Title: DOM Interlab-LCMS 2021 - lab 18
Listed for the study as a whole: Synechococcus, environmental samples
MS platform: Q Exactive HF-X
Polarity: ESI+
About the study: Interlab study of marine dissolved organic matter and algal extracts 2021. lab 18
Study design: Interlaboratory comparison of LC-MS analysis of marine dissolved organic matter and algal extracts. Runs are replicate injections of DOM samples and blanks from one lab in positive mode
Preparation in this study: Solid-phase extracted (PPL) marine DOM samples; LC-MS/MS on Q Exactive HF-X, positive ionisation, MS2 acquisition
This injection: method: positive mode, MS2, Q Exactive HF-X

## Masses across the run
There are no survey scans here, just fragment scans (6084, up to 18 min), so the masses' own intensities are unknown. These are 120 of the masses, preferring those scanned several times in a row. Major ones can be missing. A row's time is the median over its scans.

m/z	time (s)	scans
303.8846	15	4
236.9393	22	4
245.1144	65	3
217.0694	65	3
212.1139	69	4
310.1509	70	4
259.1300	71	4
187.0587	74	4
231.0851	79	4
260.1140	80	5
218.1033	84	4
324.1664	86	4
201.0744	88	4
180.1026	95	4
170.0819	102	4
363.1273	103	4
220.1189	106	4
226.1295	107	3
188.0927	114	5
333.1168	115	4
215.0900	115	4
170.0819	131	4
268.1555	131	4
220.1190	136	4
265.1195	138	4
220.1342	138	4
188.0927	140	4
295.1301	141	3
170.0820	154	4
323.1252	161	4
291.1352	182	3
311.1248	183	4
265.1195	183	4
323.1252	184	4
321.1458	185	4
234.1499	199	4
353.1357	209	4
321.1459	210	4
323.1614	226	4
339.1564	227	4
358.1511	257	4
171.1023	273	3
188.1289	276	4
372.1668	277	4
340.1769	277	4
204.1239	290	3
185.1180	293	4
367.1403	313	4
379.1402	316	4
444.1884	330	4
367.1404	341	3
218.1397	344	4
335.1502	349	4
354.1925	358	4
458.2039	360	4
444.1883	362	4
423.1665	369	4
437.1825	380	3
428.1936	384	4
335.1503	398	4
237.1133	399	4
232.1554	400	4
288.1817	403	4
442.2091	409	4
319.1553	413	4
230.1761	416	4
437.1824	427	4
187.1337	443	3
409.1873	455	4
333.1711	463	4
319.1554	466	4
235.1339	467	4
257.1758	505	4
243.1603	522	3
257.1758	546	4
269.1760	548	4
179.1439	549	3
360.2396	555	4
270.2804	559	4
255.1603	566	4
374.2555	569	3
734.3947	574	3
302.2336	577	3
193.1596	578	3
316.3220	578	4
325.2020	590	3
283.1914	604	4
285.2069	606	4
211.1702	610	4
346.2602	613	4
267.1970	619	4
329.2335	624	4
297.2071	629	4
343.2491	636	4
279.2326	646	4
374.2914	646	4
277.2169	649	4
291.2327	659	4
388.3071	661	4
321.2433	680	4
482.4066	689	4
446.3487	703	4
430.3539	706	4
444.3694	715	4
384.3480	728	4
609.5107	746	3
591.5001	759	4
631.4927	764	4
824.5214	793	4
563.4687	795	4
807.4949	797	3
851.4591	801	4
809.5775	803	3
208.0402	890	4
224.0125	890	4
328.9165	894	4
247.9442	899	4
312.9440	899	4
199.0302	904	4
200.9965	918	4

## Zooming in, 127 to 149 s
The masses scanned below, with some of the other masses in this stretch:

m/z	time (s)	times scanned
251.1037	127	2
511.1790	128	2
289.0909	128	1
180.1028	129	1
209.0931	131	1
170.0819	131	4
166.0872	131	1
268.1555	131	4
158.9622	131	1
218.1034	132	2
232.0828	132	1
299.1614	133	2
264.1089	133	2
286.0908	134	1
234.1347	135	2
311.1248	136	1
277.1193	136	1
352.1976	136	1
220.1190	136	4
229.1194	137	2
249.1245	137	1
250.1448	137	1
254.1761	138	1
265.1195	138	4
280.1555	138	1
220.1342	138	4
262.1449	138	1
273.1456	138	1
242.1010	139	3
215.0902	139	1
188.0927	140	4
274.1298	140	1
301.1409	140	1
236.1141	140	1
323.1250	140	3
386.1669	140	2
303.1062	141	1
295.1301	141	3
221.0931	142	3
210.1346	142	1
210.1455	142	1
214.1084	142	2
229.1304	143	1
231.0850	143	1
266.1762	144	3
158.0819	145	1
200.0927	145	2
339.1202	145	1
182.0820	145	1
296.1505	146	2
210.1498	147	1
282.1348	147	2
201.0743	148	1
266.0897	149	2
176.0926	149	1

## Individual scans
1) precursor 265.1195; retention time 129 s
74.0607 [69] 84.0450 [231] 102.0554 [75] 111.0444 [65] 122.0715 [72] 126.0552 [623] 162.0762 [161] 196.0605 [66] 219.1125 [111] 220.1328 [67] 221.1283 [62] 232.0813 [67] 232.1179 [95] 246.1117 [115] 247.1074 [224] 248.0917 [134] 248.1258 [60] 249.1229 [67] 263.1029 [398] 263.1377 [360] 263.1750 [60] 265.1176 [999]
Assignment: Precursor loses NH3 to 248.0917. Small ions: 111.0444 C6H7O2+, 102.0554 C4H8NO2+, 84.0450 C4H6NO+, 74.0607 C3H8NO+. Possible markers: 84.0450 (glutamate or glutamine fragment).

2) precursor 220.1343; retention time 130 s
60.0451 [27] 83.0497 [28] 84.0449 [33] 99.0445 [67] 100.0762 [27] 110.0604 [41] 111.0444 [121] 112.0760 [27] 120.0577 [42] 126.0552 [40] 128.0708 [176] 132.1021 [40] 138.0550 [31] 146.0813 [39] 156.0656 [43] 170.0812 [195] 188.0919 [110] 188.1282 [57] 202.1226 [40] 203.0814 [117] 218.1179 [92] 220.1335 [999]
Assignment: Tentative composition C13H18NO2+.
Annotated peaks: 60.0451 = C2H6NO+ loss of C11H12O; 83.0497 = C5H7O+ loss of C8H11NO; 84.0449 = C4H6NO+ loss of C9H12O; 99.0445 = C5H7O2+ loss of C8H11N; 100.0762 = C5H10NO+ loss of C8H8O; 110.0604 = C6H8NO+ loss of C7H10O; 111.0444 = C6H7O2+ loss of C7H11N; 112.0760 = C6H10NO+ loss of C7H8O; 120.0577 = C8H8O+•; 126.0552 = C6H8NO2+ loss of C7H10; 128.0708 = C6H10NO2+ loss of C7H8; 132.1021 = C6H14NO2+ loss of C7H4; 138.0550 = C7H8NO2+ loss of C6H10; 202.1226 = C13H16NO+ loss of H2O; 220.1335 = C13H18NO2+ (precursor)

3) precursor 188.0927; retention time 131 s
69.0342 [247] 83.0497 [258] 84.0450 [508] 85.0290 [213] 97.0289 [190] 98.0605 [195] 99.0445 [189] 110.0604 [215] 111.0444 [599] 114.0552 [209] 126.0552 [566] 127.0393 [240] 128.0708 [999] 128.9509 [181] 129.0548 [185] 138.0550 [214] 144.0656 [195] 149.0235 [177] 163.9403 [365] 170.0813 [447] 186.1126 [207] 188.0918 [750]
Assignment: Ion formula C8H14NO4+; adduct and structure open.
Annotated peaks: 69.0342 = C4H5O+ loss of C4H9NO3; 83.0497 = C5H7O+ loss of C3H7NO3; 84.0450 = C4H6NO+ loss of C4H8O3; 85.0290 = C4H5O2+ loss of C4H9NO2; 97.0289 = C5H5O2+ loss of C3H9NO2; 98.0605 = C5H8NO+ loss of C3H6O3; 99.0445 = C5H7O2+ loss of C3H7NO2; 110.0604 = C6H8NO+ loss of C2H6O3; 111.0444 = C6H7O2+ loss of C2H7NO2; 114.0552 = C5H8NO2+ loss of C3H6O2; 126.0552 = C6H8NO2+ loss of C2H6O2; 127.0393 = C6H7O3+ loss of C2H7NO; 128.0708 = C6H10NO2+ loss of C2H4O2; 129.0548 = C6H9O3+ loss of C2H5NO; 138.0550 = C7H8NO2+; 144.0656 = C6H10NO3+ loss of C2H4O; 170.0813 = C8H12NO3+ loss of H2O; 188.0918 = C8H14NO4+ (precursor)

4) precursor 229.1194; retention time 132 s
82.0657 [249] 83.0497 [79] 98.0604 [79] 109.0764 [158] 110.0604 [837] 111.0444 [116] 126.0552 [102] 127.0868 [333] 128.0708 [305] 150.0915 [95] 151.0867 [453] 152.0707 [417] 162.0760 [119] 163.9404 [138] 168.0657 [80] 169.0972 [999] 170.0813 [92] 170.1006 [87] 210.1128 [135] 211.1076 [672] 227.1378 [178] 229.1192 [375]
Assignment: Ion formula C10H17N2O4+; adduct and structure open.
Annotated peaks: 82.0657 = C5H8N+ loss of C5H9NO4; 83.0497 = C5H7O+ loss of C5H10N2O3; 98.0604 = C5H8NO+ loss of C5H9NO3; 109.0764 = C6H9N2+ loss of C4H8O4; 110.0604 = C6H8NO+ loss of C4H9NO3; 111.0444 = C6H7O2+ loss of C4H10N2O2; 126.0552 = C6H8NO2+ loss of C4H9NO2; 127.0868 = C6H11N2O+ loss of C4H6O3; 128.0708 = C6H10NO2+ loss of C4H7NO2; 150.0915 = C9H12NO+ loss of CH5NO3; 151.0867 = C8H11N2O+ loss of C2H6O3; 152.0707 = C8H10NO2+ loss of C2H7NO2; 162.0760 = C6H12NO4+ loss of C4H5N; 168.0657 = C8H10NO3+ loss of C2H7NO; 169.0972 = C8H13N2O2+ loss of C2H4O2; 170.0813 = C8H12NO3+ loss of C2H5NO; 211.1076 = C10H15N2O3+ loss of H2O; 229.1192 = C10H17N2O4+ (precursor)

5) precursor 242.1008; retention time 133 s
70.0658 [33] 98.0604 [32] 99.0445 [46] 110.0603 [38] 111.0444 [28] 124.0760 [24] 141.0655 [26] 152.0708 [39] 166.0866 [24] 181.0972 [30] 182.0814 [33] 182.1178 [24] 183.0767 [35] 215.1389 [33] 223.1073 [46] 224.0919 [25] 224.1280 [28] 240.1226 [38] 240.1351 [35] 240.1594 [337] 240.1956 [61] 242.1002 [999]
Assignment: Ion formula C9H17NNaO5+; adduct and structure open. This ion alone may not settle the call.

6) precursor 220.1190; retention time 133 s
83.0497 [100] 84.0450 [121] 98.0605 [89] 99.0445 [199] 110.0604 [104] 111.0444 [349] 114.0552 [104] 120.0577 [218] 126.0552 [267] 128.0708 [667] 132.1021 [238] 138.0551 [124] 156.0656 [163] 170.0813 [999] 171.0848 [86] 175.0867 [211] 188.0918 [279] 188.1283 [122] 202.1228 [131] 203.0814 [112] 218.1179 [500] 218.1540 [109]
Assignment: C9H18NO5+; most likely C9H17NO5 as [M+H]+. No structure assigned.
Annotated peaks: 83.0497 = C5H7O+ loss of C4H11NO4; 84.0450 = C4H6NO+ loss of C5H12O4; 98.0605 = C5H8NO+ loss of C4H10O4; 99.0445 = C5H7O2+ loss of C4H11NO3; 110.0604 = C6H8NO+; 111.0444 = C6H7O2+; 114.0552 = C5H8NO2+ loss of C4H10O3; 120.0577 = C8H8O+•; 126.0552 = C6H8NO2+; 128.0708 = C6H10NO2+ loss of C3H8O3; 132.1021 = C6H14NO2+ loss of C3H4O3; 138.0551 = C7H8NO2+; 156.0656 = C7H10NO3+; 170.0813 = C8H12NO3+; 188.0918 = C8H14NO4+ loss of CH4O

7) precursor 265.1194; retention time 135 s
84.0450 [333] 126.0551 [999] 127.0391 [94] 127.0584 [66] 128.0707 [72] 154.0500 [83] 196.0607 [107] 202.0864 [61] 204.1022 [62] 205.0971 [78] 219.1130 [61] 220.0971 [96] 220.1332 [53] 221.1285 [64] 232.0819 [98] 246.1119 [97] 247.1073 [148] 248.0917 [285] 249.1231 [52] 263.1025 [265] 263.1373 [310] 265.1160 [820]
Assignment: Precursor loses NH3 to 248.0917. Small ions: 84.0450 C4H6NO+. Possible markers: 84.0450 (glutamate or glutamine fragment).

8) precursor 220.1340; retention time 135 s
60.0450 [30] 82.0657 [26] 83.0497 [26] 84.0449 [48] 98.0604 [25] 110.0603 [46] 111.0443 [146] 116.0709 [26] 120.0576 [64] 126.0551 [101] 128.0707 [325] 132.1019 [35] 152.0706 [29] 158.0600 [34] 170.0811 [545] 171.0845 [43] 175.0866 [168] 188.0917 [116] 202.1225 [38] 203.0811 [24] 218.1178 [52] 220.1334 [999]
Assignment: C13H18NO2+; most likely C13H17NO2 as [M+H]+. No structure assigned.

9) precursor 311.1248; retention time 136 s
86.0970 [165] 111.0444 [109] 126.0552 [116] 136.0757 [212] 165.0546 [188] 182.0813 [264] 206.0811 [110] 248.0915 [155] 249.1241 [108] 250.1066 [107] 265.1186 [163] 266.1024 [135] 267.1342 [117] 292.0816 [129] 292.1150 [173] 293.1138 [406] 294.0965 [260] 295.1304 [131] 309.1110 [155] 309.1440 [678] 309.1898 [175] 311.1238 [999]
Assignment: C14H19N2O6+; most likely C14H18N2O6 as [M+H]+. No structure assigned.
Possible structures for C14H18N2O6 [M+H]+ (probability): 0.21 Glutamyltyrosine, NC(CCC(=O)NC(Cc1ccc(O)cc1)C(=O)O)C(=O)O; 0.09 alpha-Glutamyl-Tyrosine, NC(CCC(=O)O)C(=O)NC(Cc1ccc(O)cc1)C(=O)O; 0.70 none of these
Annotated peaks: 86.0970 = C5H12N+; 111.0444 = C6H7O2+; 126.0552 = C6H8NO2+ loss of C8H11NO4; 136.0757 = C8H10NO+ loss of C6H9NO5; 165.0546 = C9H9O3+ loss of C5H10N2O3; 182.0813 = C9H12NO3+ loss of C5H7NO3; 206.0811 = C11H12NO3+ loss of C3H7NO3; 248.0915 = C13H14NO4+ loss of CH5NO2; 249.1241 = C13H17N2O3+ loss of CH2O3; 265.1186 = C13H17N2O4+ loss of CH2O2; 266.1024 = C13H16NO5+ loss of CH3NO; 267.1342 = C13H19N2O4+ loss of CO2; 293.1138 = C14H17N2O5+ loss of H2O; 311.1238 = C14H19N2O6+ (precursor)

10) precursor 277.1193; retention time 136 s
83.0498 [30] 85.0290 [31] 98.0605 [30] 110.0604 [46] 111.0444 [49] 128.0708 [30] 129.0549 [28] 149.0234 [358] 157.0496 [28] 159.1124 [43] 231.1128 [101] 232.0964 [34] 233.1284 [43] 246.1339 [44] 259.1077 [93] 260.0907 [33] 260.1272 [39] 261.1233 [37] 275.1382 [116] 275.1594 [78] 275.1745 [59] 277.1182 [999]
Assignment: Ion formula C14H17N2O4+; adduct and structure open.
Annotated peaks: 83.0498 = C5H7O+ loss of C9H10N2O3; 85.0290 = C4H5O2+ loss of C10H12N2O2; 98.0605 = C5H8NO+ loss of C9H9NO3; 110.0604 = C6H8NO+ loss of C8H9NO3; 111.0444 = C6H7O2+ loss of C8H10N2O2; 128.0708 = C6H10NO2+ loss of C8H7NO2; 129.0549 = C6H9O3+ loss of C8H8N2O; 149.0234 = C8H5O3+ loss of C6H12N2O; 157.0496 = C7H9O4+ loss of C7H8N2; 231.1128 = C13H15N2O2+ loss of CH2O2; 232.0964 = C13H14NO3+ loss of CH3NO; 233.1284 = C13H17N2O2+ loss of CO2; 259.1077 = C14H15N2O3+ loss of H2O; 277.1182 = C14H17N2O4+ (precursor)

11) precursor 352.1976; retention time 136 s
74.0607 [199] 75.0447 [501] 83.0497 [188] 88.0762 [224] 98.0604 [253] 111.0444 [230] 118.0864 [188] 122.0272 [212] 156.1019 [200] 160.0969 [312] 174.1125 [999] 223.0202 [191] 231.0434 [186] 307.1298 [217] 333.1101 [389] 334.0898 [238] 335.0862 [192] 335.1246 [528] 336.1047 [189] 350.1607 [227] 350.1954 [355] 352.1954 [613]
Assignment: Small ions: 118.0864 C5H12NO2+, 98.0604 C5H8NO+, 88.0762 C4H10NO+, 83.0497 C5H7O+, 75.0447 C3H7O2+, 74.0607 C3H8NO+.

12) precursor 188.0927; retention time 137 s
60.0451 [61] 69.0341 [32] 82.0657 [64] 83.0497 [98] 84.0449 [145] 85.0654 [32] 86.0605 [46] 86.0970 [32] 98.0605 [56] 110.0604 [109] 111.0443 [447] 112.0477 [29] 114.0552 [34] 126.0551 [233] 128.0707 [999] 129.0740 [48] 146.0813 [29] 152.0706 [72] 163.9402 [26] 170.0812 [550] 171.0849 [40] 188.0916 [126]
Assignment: Ion formula C8H14NO4+; adduct and structure open.
Annotated peaks: 60.0451 = C2H6NO+ loss of C6H8O3; 82.0657 = C5H8N+ loss of C3H6O4; 83.0497 = C5H7O+ loss of C3H7NO3; 84.0449 = C4H6NO+ loss of C4H8O3; 86.0605 = C4H8NO+ loss of C4H6O3; 98.0605 = C5H8NO+ loss of C3H6O3; 110.0604 = C6H8NO+ loss of C2H6O3; 111.0443 = C6H7O2+ loss of C2H7NO2; 126.0551 = C6H8NO2+ loss of C2H6O2; 128.0707 = C6H10NO2+ loss of C2H4O2; 152.0706 = C8H10NO2+ loss of 2 H2O; 170.0812 = C8H12NO3+ loss of H2O; 188.0916 = C8H14NO4+ (precursor)

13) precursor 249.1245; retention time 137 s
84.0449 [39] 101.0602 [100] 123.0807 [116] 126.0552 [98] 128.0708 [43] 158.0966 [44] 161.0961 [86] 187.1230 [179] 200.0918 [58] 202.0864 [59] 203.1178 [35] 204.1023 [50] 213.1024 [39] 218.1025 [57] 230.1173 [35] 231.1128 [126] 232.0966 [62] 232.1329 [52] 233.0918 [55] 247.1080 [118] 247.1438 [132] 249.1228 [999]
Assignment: Tentative composition C13H17N2O3+.
Annotated peaks: 84.0449 = C4H6NO+ loss of C9H11NO2; 101.0602 = C5H9O2+ loss of C8H8N2O; 123.0807 = C8H11O+ loss of C5H6N2O2; 126.0552 = C6H8NO2+ loss of C7H9NO; 128.0708 = C6H10NO2+ loss of C7H7NO; 158.0966 = C11H12N+ loss of C2H5NO3; 161.0961 = C11H13O+ loss of C2H4N2O2; 187.1230 = C12H15N2+ loss of CH2O3; 202.0864 = C12H12NO2+ loss of CH5NO; 203.1178 = C12H15N2O+ loss of CH2O2; 204.1023 = C12H14NO2+ loss of CH3NO; 213.1024 = C13H13N2O+ loss of 2 H2O; 231.1128 = C13H15N2O2+ loss of H2O; 232.0966 = C13H14NO3+ loss of NH3; 233.0918 = C12H13N2O3+ loss of CH4; 249.1228 = C13H17N2O3+ (precursor)

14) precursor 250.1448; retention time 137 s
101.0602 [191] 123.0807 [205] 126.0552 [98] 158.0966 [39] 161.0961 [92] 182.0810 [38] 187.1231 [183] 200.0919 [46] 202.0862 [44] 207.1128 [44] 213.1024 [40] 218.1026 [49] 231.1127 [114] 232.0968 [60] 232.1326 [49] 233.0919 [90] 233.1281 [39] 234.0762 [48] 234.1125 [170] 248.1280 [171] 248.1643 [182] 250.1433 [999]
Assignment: Ion formula C14H20NO3+; adduct and structure open.

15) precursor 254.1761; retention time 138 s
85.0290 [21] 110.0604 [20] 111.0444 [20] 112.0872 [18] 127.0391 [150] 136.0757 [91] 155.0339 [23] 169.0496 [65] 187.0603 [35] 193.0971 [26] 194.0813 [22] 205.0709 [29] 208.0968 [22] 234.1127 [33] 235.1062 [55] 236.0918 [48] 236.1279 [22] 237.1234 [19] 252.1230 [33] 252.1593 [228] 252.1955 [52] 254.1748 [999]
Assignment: Tentative composition C14H24NO3+.

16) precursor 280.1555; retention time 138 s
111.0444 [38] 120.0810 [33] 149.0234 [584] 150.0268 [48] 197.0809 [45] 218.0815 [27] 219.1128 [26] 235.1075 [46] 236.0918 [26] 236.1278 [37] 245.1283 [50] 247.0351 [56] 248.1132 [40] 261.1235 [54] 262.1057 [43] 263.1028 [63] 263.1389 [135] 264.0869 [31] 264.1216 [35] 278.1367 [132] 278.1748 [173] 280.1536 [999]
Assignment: Ion formula C15H22NO4+; adduct and structure open.
Annotated peaks: 111.0444 = C6H7O2+ loss of C9H15NO2; 120.0810 = C8H10N+ loss of C7H12O4; 149.0234 = C8H5O3+ loss of C7H17NO; 197.0809 = C10H13O4+ loss of C5H9N; 218.0815 = C12H12NO3+; 236.0918 = C12H14NO4+ loss of C3H8; 236.1278 = C13H18NO3+ loss of C2H4O; 280.1536 = C15H22NO4+ (precursor)

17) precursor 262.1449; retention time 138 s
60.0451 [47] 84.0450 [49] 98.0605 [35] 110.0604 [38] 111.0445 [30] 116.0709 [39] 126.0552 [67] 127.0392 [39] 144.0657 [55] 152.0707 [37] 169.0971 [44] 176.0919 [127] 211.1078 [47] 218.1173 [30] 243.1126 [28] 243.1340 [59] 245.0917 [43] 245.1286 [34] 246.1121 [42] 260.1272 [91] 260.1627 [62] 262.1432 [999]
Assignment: C15H20NO3+; most likely C15H19NO3 as [M+H]+. No structure assigned.

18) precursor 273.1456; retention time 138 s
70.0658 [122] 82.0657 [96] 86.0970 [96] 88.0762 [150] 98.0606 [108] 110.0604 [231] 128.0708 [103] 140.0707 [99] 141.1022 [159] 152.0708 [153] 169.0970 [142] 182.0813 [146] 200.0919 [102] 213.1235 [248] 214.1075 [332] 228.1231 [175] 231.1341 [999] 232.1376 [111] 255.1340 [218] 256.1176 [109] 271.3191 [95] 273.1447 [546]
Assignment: Ion formula C12H21N2O5+; adduct and structure open.
Annotated peaks: 70.0658 = C4H8N+; 82.0657 = C5H8N+ loss of C7H13NO5; 86.0970 = C5H12N+ loss of C7H9NO5; 88.0762 = C4H10NO+ loss of C8H11NO4; 98.0606 = C5H8NO+ loss of C7H13NO4; 110.0604 = C6H8NO+ loss of C6H13NO4; 128.0708 = C6H10NO2+ loss of C6H11NO3; 140.0707 = C7H10NO2+ loss of C5H11NO3; 141.1022 = C7H13N2O+ loss of C5H8O4; 152.0708 = C8H10NO2+ loss of C4H11NO3; 169.0970 = C8H13N2O2+ loss of C4H8O3; 182.0813 = C9H12NO3+ loss of C3H9NO2; 200.0919 = C9H14NO4+ loss of C3H7NO; 213.1235 = C10H17N2O3+ loss of C2H4O2; 214.1075 = C10H16NO4+ loss of C2H5NO; 228.1231 = C11H18NO4+ loss of CH3NO; 231.1341 = C10H19N2O4+ loss of C2H2O; 255.1340 = C12H19N2O4+ loss of H2O; 256.1176 = C12H18NO5+ loss of NH3; 273.1447 = C12H21N2O5+ (precursor)

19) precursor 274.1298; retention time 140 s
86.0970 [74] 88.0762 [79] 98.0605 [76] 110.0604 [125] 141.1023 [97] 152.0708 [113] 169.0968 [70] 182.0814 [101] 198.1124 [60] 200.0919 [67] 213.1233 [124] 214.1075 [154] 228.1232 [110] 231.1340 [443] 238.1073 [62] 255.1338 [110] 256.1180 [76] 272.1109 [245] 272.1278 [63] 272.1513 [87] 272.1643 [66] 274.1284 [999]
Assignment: Precursor loses H2O to 256.1180, 2 H2O to 238.1073, CH2O2 to 228.1232, C2H4O2 to 214.1075. Small ions: 98.0605 C5H8NO+, 88.0762 C4H10NO+, 86.0970 C5H12N+. Possible markers: 86.0970 (leucine or isoleucine immonium).

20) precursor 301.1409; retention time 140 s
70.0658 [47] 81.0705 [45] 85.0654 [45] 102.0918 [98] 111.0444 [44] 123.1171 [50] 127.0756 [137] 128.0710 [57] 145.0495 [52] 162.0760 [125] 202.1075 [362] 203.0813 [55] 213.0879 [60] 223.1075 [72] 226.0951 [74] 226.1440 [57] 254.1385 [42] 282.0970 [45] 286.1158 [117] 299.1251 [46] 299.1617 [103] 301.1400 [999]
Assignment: Candidate ion formulas, none certain: C13H21N2O6+ 0.90. The first would be C13H20N2O6 as [M+H]+. Assuming C13H21N2O6+: fragments: 226.1440 C12H20NO3+, 223.1075 C11H15N2O3+, 213.0879 C9H13N2O4+, 203.0813 C11H11N2O2+, 202.1075 C9H16NO4+, 162.0760 C6H12NO4+, 145.0495 C6H9O4+, 128.0710 C6H10NO2+, 127.0756 C7H11O2+, 123.1171 C9H15+, 111.0444 C6H7O2+, 102.0918 C5H12NO+, 85.0654 C5H9O+, 81.0705 C6H9+, 70.0658 C4H8N+.

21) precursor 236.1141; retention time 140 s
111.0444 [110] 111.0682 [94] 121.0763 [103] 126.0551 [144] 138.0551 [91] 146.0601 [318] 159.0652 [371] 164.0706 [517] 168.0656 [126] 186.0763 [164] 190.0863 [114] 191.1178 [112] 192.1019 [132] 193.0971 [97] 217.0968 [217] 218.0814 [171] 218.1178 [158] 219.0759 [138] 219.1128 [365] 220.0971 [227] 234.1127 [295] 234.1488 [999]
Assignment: Ion formula C9H18NO6+; adduct and structure open. A better scan would help confirm this.

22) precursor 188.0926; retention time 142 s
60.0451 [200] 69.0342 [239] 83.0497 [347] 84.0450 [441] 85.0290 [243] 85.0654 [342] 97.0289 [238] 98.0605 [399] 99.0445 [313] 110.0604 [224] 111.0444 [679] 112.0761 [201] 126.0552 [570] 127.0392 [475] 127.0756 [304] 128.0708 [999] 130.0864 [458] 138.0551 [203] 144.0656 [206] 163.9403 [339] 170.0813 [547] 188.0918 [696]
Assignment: Ion formula C8H14NO4+; adduct and structure open. May be an in-source fragment.
Annotated peaks: 60.0451 = C2H6NO+ loss of C6H8O3; 69.0342 = C4H5O+ loss of C4H9NO3; 83.0497 = C5H7O+ loss of C3H7NO3; 84.0450 = C4H6NO+ loss of C4H8O3; 85.0290 = C4H5O2+ loss of C4H9NO2; 85.0654 = C5H9O+ loss of C3H5NO3; 97.0289 = C5H5O2+ loss of C3H9NO2; 98.0605 = C5H8NO+ loss of C3H6O3; 99.0445 = C5H7O2+ loss of C3H7NO2; 110.0604 = C6H8NO+ loss of C2H6O3; 111.0444 = C6H7O2+ loss of C2H7NO2; 112.0761 = C6H10NO+ loss of C2H4O3; 126.0552 = C6H8NO2+ loss of C2H6O2; 127.0392 = C6H7O3+ loss of C2H7NO; 127.0756 = C7H11O2+ loss of CH3NO2; 128.0708 = C6H10NO2+ loss of C2H4O2; 130.0864 = C6H12NO2+ loss of C2H2O2; 138.0551 = C7H8NO2+; 144.0656 = C6H10NO3+ loss of C2H4O; 170.0813 = C8H12NO3+ loss of H2O; 188.0918 = C8H14NO4+ (precursor)

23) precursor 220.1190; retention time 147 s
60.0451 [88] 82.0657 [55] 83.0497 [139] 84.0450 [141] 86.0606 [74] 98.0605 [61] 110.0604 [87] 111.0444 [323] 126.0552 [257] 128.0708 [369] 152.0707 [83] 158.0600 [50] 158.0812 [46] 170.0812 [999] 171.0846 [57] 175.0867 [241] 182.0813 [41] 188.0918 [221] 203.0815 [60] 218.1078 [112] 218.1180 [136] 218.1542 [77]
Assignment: C9H18NO5+; most likely C9H17NO5 as [M+H]+. No structure assigned.
Annotated peaks: 60.0451 = C2H6NO+ loss of C7H12O4; 82.0657 = C5H8N+ loss of C4H10O5; 83.0497 = C5H7O+ loss of C4H11NO4; 84.0450 = C4H6NO+ loss of C5H12O4; 86.0606 = C4H8NO+ loss of C5H10O4; 98.0605 = C5H8NO+ loss of C4H10O4; 110.0604 = C6H8NO+; 111.0444 = C6H7O2+; 126.0552 = C6H8NO2+; 128.0708 = C6H10NO2+ loss of C3H8O3; 152.0707 = C8H10NO2+; 158.0812 = C7H12NO3+ loss of C2H6O2; 170.0812 = C8H12NO3+; 188.0918 = C8H14NO4+ loss of CH4O

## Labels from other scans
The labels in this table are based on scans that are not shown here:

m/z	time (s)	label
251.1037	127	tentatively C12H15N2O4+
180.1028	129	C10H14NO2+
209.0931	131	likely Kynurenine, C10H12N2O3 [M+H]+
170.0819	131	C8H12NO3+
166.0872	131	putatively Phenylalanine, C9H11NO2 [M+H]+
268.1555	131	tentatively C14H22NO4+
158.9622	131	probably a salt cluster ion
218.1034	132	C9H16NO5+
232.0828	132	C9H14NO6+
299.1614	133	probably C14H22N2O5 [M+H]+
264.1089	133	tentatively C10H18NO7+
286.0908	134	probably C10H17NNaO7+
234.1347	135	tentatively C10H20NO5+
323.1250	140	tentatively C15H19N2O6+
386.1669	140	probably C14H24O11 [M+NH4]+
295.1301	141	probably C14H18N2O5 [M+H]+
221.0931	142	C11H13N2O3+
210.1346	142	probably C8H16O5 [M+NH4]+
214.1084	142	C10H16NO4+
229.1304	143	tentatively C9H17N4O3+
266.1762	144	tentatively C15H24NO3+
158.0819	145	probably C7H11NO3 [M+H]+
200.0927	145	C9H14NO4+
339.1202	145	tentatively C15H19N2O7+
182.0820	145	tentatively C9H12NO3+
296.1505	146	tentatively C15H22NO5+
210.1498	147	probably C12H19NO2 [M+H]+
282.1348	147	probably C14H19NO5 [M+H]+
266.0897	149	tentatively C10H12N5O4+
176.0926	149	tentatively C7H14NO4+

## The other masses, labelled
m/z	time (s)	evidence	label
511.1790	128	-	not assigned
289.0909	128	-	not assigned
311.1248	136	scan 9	probably C14H18N2O6 [M+H]+
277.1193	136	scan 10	C14H17N2O4+
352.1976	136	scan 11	not assigned
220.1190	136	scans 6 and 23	probably C9H17NO5 [M+H]+
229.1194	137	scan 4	C10H17N2O4+
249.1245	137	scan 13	tentatively C13H17N2O3+
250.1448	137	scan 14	probably C14H20NO3+
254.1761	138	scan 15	tentatively C14H24NO3+
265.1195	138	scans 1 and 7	not assigned
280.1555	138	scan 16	C15H22NO4+
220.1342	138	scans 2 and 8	probably C13H17NO2 [M+H]+
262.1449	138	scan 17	probably C15H19NO3 [M+H]+
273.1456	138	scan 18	C12H21N2O5+
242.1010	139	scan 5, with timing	probably [M+Na]+ of the molecule that gives 220.1190 (C9H17NO5)
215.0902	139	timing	probably [M+Na]+ of the molecule that gives 210.1346 (C8H16O5)
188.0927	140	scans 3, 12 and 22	C8H14NO4+
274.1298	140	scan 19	not assigned
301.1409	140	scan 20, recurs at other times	not assigned (perhaps background, or a peak's tail)
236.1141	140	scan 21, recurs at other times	probably C9H18NO6+ (perhaps background, or a peak's tail)
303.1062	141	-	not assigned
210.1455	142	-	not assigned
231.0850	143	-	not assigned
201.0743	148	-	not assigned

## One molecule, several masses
- At 136 s, 2 masses probably come from one molecule, C9H17NO5: 220.1190 [M+H]+ and 242.1010 [M+Na]+.
- At 142 s, 2 masses probably come from one molecule, C8H16O5: 210.1346 [M+NH4]+ and 215.0902 [M+Na]+.